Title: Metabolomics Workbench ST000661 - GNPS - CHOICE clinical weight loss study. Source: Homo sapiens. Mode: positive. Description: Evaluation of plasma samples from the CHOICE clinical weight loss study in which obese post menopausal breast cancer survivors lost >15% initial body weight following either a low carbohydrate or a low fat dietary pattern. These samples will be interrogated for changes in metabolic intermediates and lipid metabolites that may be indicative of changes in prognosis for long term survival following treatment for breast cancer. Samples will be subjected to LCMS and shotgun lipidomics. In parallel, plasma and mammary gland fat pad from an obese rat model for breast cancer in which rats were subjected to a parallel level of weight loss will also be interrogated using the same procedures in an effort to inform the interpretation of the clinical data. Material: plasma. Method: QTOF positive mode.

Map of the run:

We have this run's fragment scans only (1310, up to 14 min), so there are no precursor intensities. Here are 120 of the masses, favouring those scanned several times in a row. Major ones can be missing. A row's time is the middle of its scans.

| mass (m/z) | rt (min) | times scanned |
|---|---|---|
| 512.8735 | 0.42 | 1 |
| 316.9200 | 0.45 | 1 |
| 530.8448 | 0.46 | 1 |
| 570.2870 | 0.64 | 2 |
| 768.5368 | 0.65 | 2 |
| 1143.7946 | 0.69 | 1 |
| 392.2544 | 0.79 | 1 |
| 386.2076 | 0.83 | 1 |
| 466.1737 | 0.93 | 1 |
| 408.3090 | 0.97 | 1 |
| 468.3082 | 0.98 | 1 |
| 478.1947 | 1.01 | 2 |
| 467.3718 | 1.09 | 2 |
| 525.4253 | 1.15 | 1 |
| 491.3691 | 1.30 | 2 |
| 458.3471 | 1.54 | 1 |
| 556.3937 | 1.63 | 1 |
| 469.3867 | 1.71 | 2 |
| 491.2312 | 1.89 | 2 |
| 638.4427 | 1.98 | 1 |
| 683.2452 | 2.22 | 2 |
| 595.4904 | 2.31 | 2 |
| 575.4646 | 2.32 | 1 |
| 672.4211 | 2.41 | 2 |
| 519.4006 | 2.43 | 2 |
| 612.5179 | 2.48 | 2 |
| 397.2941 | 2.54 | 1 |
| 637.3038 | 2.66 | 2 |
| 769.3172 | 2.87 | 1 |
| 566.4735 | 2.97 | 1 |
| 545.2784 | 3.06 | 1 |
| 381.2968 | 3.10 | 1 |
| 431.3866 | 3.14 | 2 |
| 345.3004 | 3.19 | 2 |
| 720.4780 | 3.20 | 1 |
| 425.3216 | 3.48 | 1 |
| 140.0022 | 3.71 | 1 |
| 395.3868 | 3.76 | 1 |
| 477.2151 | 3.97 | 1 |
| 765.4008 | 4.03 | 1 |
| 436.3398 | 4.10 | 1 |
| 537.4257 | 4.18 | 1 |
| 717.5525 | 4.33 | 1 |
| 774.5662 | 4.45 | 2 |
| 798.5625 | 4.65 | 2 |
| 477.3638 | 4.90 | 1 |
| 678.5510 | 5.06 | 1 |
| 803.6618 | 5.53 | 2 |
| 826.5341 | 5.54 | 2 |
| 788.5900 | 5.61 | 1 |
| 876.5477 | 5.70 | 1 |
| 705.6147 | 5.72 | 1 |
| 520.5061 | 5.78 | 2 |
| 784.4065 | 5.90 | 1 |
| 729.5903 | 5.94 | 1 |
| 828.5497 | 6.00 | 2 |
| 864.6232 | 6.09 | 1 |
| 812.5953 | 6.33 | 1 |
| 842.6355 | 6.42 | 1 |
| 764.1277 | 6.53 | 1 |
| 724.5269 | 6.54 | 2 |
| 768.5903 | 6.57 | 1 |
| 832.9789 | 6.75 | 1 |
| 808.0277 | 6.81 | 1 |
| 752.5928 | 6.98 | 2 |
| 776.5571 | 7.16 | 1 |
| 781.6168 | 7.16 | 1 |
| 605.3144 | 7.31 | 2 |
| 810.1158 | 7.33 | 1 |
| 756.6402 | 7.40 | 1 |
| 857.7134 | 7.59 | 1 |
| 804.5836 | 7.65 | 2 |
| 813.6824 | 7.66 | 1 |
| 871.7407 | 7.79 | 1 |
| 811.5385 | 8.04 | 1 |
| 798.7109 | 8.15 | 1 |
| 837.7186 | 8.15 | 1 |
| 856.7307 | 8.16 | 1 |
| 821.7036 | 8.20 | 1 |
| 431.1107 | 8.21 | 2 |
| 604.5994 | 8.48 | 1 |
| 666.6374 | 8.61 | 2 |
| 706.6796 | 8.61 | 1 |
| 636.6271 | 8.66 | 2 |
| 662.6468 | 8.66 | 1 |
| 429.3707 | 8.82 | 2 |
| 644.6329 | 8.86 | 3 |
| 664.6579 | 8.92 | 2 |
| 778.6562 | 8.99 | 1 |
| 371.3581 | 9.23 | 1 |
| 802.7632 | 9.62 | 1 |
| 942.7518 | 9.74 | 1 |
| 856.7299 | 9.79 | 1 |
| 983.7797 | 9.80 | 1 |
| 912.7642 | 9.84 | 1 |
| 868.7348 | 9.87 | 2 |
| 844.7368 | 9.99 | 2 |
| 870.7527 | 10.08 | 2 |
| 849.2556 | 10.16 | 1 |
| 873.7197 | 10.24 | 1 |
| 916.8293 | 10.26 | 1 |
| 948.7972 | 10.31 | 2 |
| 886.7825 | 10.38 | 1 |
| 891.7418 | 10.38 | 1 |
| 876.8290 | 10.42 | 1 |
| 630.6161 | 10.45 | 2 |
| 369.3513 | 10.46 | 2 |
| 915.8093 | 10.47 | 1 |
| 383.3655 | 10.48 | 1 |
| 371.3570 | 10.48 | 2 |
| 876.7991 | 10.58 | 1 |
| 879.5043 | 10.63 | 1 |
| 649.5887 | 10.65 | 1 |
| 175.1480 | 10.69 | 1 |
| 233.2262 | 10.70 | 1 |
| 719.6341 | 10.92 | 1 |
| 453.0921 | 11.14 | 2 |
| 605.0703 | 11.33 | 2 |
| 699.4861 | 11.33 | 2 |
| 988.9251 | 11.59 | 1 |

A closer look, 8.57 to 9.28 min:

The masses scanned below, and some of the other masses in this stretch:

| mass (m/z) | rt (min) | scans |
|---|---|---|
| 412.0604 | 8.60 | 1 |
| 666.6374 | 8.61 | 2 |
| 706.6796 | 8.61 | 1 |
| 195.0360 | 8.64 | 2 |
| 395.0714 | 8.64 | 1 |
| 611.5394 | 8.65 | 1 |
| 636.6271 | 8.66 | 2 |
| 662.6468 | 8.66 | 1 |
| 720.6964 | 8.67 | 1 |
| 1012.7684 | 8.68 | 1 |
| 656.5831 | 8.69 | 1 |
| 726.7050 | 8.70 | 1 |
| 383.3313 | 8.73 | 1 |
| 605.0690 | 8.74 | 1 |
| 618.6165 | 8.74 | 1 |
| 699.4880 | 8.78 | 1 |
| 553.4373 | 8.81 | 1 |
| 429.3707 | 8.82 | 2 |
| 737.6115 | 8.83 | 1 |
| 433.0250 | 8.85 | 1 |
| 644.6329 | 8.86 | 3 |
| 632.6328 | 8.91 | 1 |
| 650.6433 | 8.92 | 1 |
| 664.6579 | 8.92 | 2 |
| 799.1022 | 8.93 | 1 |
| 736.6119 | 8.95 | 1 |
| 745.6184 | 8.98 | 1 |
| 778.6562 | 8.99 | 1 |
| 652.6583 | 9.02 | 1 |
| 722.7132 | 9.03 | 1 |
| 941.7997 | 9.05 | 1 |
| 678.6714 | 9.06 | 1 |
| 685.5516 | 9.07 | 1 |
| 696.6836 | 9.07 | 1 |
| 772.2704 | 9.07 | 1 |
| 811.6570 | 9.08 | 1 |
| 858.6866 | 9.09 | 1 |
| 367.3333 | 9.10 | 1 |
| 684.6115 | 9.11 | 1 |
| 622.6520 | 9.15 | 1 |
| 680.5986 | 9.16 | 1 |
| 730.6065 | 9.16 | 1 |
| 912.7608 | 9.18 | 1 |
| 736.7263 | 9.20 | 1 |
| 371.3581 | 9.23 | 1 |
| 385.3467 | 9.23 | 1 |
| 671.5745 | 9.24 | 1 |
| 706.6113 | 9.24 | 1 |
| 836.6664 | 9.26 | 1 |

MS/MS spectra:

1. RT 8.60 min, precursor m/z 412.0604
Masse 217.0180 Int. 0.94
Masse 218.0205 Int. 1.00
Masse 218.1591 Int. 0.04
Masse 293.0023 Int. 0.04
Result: Tentative formulas, best first: C16H15FN3O7S+, score 0.29.

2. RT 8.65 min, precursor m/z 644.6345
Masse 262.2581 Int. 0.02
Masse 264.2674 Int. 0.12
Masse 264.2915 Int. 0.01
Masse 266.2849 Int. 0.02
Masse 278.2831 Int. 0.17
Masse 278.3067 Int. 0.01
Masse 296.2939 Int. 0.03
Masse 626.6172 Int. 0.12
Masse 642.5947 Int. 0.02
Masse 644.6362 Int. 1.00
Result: Ion formula C43H82NO2+; adduct and structure open. This scan alone may not settle the call.

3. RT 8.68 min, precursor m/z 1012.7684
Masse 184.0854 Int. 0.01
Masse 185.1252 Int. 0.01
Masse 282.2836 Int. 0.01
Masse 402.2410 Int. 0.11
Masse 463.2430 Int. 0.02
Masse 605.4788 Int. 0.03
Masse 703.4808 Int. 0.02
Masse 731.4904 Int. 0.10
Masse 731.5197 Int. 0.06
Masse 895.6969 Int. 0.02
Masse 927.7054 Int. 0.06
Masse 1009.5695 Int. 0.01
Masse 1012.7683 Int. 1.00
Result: Best ion formula, uncertain: C59H108NNaO8P+. This ion alone may not settle the call.
Fragment ions:
1012.7683 precursor
731.4904 C40H71NNaO7P+•

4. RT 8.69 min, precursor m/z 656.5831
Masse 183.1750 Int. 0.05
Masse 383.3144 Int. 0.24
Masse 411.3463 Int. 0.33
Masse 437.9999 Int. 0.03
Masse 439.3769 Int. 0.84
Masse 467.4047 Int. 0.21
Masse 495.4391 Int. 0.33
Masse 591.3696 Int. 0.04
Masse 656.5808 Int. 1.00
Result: Lipid: TG 36:0 (C39H74O6, [M+NH4]+).
Fragment ions:
656.5808 precursor
495.4391 C31H59O4+
439.3769 C27H51O4+
411.3463 C25H47O4+
383.3144 C23H43O4+
183.1750 C12H23O+

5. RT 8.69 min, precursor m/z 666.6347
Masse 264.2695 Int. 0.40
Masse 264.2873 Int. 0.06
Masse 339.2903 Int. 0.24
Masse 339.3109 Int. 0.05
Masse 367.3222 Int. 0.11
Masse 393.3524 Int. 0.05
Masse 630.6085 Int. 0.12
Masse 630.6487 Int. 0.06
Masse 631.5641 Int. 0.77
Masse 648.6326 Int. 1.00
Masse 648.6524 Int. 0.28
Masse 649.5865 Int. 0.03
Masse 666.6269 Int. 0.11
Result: Tentatively the lipid Cer 42:1;O3 (C42H83NO4, [M+H]+). This scan alone may not settle the call.
Fragment ions:
648.6326 C42H82NO3+
367.3222 C23H43O3+
339.2903 C21H39O3+
264.2695 C18H34N+

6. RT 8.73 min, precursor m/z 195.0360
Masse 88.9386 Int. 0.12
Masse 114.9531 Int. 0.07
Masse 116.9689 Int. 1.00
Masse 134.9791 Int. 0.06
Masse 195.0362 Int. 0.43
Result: Likely inorganic or metal-containing ion.

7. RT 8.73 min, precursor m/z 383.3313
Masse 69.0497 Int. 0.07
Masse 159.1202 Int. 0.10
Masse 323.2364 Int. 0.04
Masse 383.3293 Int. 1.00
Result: Best ion formula, uncertain: C27H43O+. This scan alone may not settle the call.

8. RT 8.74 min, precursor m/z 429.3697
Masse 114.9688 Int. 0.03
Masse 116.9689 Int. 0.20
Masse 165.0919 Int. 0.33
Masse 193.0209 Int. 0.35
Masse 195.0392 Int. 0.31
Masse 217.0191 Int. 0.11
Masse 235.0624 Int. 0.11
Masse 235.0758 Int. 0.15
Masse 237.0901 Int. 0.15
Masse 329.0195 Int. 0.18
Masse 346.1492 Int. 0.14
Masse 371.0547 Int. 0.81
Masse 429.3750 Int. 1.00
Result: Ion formula C29H49O2+; adduct and structure open. This scan alone may not settle the call. Much of the strong signal is not assigned to this ion.

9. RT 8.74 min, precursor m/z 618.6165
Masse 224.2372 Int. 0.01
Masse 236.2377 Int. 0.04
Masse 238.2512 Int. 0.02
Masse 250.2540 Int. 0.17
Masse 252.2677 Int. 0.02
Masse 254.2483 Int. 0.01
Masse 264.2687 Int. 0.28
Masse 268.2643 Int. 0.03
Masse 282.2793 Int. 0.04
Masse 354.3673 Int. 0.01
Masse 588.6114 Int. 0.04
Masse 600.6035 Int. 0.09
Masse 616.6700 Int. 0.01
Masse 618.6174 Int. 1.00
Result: Ion formula C41H80NO2+; adduct and structure open. Likely class: Sphingolipids.
Fragment ions:
618.6174 precursor
588.6114 C40H78NO+
282.2793 C18H36NO+
268.2643 C17H34NO+
264.2687 C18H34N+
252.2677 C17H34N+
250.2540 C17H32N+
236.2377 C16H30N+

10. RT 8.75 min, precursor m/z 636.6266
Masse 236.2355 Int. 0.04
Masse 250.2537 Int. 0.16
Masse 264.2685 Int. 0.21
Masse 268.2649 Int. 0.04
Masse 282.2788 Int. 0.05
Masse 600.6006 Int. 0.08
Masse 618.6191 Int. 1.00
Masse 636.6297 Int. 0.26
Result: Likely formula C41H81NO3 ([M+H]+, ion C41H82NO3+). Likely class: Sphingolipids.
Fragment ions:
636.6297 precursor
618.6191 C41H80NO2+
282.2788 C18H36NO+
264.2685 C18H34N+
250.2537 C17H32N+

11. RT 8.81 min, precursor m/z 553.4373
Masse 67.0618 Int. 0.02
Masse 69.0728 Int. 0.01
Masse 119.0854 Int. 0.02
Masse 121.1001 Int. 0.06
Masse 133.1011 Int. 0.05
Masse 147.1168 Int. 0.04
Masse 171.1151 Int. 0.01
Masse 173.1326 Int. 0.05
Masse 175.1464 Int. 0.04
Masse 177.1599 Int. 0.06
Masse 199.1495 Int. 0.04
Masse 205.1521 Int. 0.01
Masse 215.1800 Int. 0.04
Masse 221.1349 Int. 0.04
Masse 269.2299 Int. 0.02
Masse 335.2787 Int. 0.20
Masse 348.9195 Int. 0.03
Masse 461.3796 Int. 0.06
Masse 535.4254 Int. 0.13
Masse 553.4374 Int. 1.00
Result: By mass alone: 173.1326 C13H17+, 147.1168 C11H15+, 133.1011 C10H13+, 119.0854 C9H11+.

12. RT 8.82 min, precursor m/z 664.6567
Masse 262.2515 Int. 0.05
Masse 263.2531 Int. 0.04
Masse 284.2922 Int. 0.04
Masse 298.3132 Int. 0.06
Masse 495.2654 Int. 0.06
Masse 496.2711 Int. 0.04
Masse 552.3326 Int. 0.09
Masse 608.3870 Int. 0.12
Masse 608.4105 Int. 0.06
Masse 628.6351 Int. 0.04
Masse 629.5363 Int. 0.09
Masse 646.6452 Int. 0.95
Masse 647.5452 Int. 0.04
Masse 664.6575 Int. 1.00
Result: Best ion formula, uncertain: C43H86NO3+. This scan alone may not settle the call.

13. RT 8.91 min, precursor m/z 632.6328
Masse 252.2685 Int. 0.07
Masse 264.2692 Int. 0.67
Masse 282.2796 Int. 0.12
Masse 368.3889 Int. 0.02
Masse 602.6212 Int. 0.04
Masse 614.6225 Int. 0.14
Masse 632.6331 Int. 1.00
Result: Ion formula C42H82NO2+; adduct and structure open. Likely class: Sphingolipids.
Fragment ions:
632.6331 precursor
614.6225 C42H80NO+
282.2796 C18H36NO+
264.2692 C18H34N+
252.2685 C17H34N+

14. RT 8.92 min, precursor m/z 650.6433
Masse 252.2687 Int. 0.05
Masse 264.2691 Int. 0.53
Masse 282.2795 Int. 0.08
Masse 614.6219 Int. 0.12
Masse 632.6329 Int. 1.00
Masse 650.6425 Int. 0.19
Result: The fragments point to ceramide: Cer 18:1;O2/24:0, C42H83NO3, [M+H]+.
Fragment ions:
650.6425 precursor
632.6329 C42H82NO2+
614.6219 C42H80NO+
282.2795 C18H36NO+
264.2691 C18H34N+
252.2687 C17H34N+

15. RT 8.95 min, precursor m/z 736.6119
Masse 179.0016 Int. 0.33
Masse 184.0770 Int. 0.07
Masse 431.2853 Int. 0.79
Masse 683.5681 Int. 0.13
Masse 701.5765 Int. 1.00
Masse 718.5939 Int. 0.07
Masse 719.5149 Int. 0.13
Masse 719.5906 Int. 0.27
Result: Precursor loses NH3 to 719.5906, H2O + NH3 to 701.5765.

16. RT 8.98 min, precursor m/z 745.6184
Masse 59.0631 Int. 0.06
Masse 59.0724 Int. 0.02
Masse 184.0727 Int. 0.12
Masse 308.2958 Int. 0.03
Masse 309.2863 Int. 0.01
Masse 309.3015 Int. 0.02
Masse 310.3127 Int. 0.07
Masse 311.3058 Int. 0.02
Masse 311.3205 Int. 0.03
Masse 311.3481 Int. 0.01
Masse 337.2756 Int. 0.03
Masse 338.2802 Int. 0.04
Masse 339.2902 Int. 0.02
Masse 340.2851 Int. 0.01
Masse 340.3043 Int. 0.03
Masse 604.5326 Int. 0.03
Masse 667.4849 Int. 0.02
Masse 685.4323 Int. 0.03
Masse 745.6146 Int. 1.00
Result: Lipid: SM 37:1;O2 (C42H85N2O6P, [M+H]+).
Fragment ions:
745.6146 precursor
339.2902 C21H39O3+
311.3058 C19H39N2O+
308.2958 C20H38NO+
184.0727 C5H15NO4P+

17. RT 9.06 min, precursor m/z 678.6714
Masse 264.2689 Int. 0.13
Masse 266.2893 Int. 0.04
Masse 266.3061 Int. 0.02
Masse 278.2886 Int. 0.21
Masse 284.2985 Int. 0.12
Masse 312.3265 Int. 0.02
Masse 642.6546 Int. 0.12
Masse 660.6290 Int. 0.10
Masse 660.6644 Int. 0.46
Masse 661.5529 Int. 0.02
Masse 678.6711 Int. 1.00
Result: Precursor loses H2O to 660.6644, 2 H2O to 642.6546.

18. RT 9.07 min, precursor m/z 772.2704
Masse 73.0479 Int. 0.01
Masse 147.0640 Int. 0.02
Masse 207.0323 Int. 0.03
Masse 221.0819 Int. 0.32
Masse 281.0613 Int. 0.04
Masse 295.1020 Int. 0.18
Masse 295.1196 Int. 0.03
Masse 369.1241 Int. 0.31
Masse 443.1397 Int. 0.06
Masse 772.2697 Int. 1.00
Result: Likely siloxane background ion.

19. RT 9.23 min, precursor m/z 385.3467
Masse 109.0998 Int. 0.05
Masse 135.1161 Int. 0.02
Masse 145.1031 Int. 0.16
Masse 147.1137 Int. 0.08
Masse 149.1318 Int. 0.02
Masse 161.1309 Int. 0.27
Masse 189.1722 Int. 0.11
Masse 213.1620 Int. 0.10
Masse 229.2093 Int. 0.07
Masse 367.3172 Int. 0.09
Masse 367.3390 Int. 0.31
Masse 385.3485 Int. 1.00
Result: Best ion formula, uncertain: C27H45O+.

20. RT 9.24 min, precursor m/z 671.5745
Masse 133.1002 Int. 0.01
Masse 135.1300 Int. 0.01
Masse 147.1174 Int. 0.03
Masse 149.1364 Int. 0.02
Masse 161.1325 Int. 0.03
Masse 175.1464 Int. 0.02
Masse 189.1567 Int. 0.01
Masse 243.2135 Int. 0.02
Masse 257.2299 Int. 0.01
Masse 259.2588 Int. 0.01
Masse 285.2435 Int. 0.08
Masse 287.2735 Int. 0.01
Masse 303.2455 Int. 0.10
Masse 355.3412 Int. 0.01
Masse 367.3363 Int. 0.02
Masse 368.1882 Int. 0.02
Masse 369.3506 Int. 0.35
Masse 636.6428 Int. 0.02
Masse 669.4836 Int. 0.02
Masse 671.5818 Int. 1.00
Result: By mass alone: 161.1325 C12H17+, 147.1174 C11H15+.

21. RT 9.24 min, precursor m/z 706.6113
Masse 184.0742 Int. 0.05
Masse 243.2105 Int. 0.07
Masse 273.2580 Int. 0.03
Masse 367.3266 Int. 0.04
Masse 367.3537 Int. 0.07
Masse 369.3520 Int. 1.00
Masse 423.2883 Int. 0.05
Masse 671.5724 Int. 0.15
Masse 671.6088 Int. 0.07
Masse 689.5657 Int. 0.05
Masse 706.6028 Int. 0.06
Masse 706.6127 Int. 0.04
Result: Likely the lipid CE 20:4;O (C47H76O3, [M+NH4]+). This scan alone may not settle the call.
Fragment ions:
706.6127 precursor
423.2883 C28H39O3+
369.3520 C27H45+
243.2105 C18H27+

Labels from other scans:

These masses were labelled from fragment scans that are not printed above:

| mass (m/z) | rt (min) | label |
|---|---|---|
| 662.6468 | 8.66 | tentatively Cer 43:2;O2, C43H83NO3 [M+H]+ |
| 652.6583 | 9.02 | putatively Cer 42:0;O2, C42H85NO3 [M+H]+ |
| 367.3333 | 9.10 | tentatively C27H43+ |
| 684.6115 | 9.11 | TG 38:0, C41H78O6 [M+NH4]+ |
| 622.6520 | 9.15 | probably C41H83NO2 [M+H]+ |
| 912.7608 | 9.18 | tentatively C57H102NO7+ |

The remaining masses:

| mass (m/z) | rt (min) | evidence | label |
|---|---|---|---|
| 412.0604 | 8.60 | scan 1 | unknown |
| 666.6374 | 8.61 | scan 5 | tentatively Cer 42:1;O3, C42H83NO4 [M+H]+ |
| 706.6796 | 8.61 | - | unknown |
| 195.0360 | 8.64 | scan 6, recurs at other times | probably an inorganic or metal-containing ion (perhaps background, or a peak's tail) |
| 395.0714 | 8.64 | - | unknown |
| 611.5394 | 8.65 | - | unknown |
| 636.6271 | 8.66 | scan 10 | probably C41H81NO3 [M+H]+ |
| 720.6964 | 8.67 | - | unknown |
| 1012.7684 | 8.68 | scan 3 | tentatively C59H108NNaO8P+ |
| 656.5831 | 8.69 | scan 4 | TG 36:0, C39H74O6 [M+NH4]+ |
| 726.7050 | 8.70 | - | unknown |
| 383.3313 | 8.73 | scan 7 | tentatively C27H43O+ |
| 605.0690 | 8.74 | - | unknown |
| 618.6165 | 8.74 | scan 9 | C41H80NO2+ |
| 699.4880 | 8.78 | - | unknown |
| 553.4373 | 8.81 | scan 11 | unknown |
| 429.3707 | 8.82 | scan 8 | probably C29H49O2+ (the spectrum may be mixed) |
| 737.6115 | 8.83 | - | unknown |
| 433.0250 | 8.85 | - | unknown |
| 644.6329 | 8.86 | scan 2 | probably C43H82NO2+ |
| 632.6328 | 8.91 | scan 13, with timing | probably [M+H-H2O]+ of the molecule that gives 650.6433 (Cer 18:1;O2/24:0) |
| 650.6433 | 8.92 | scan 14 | Cer 18:1;O2/24:0, C42H83NO3 [M+H]+ |
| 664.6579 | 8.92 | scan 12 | tentatively C43H86NO3+ |
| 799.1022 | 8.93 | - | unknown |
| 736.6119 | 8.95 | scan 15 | unknown |
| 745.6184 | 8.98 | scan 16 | SM 37:1;O2, C42H85N2O6P [M+H]+ |
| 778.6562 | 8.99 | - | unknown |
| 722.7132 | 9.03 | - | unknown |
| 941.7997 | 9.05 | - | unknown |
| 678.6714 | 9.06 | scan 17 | unknown |
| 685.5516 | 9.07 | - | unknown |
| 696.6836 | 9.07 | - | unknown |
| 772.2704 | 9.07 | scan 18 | probably a siloxane background ion |
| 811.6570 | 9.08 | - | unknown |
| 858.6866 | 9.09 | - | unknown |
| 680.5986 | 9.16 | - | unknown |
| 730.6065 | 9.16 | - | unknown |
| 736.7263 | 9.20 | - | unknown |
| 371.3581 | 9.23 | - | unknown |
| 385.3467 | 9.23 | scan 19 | tentatively C27H45O+ |
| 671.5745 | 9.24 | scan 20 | unknown |
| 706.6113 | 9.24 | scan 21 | likely CE 20:4;O, C47H76O3 [M+NH4]+ |
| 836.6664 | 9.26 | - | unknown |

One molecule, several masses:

- At 8.92 min, 2 masses probably come from one molecule, Cer 18:1;O2/24:0 (C42H83NO3): 650.6433 [M+H]+ and 632.6328 [M+H-H2O]+.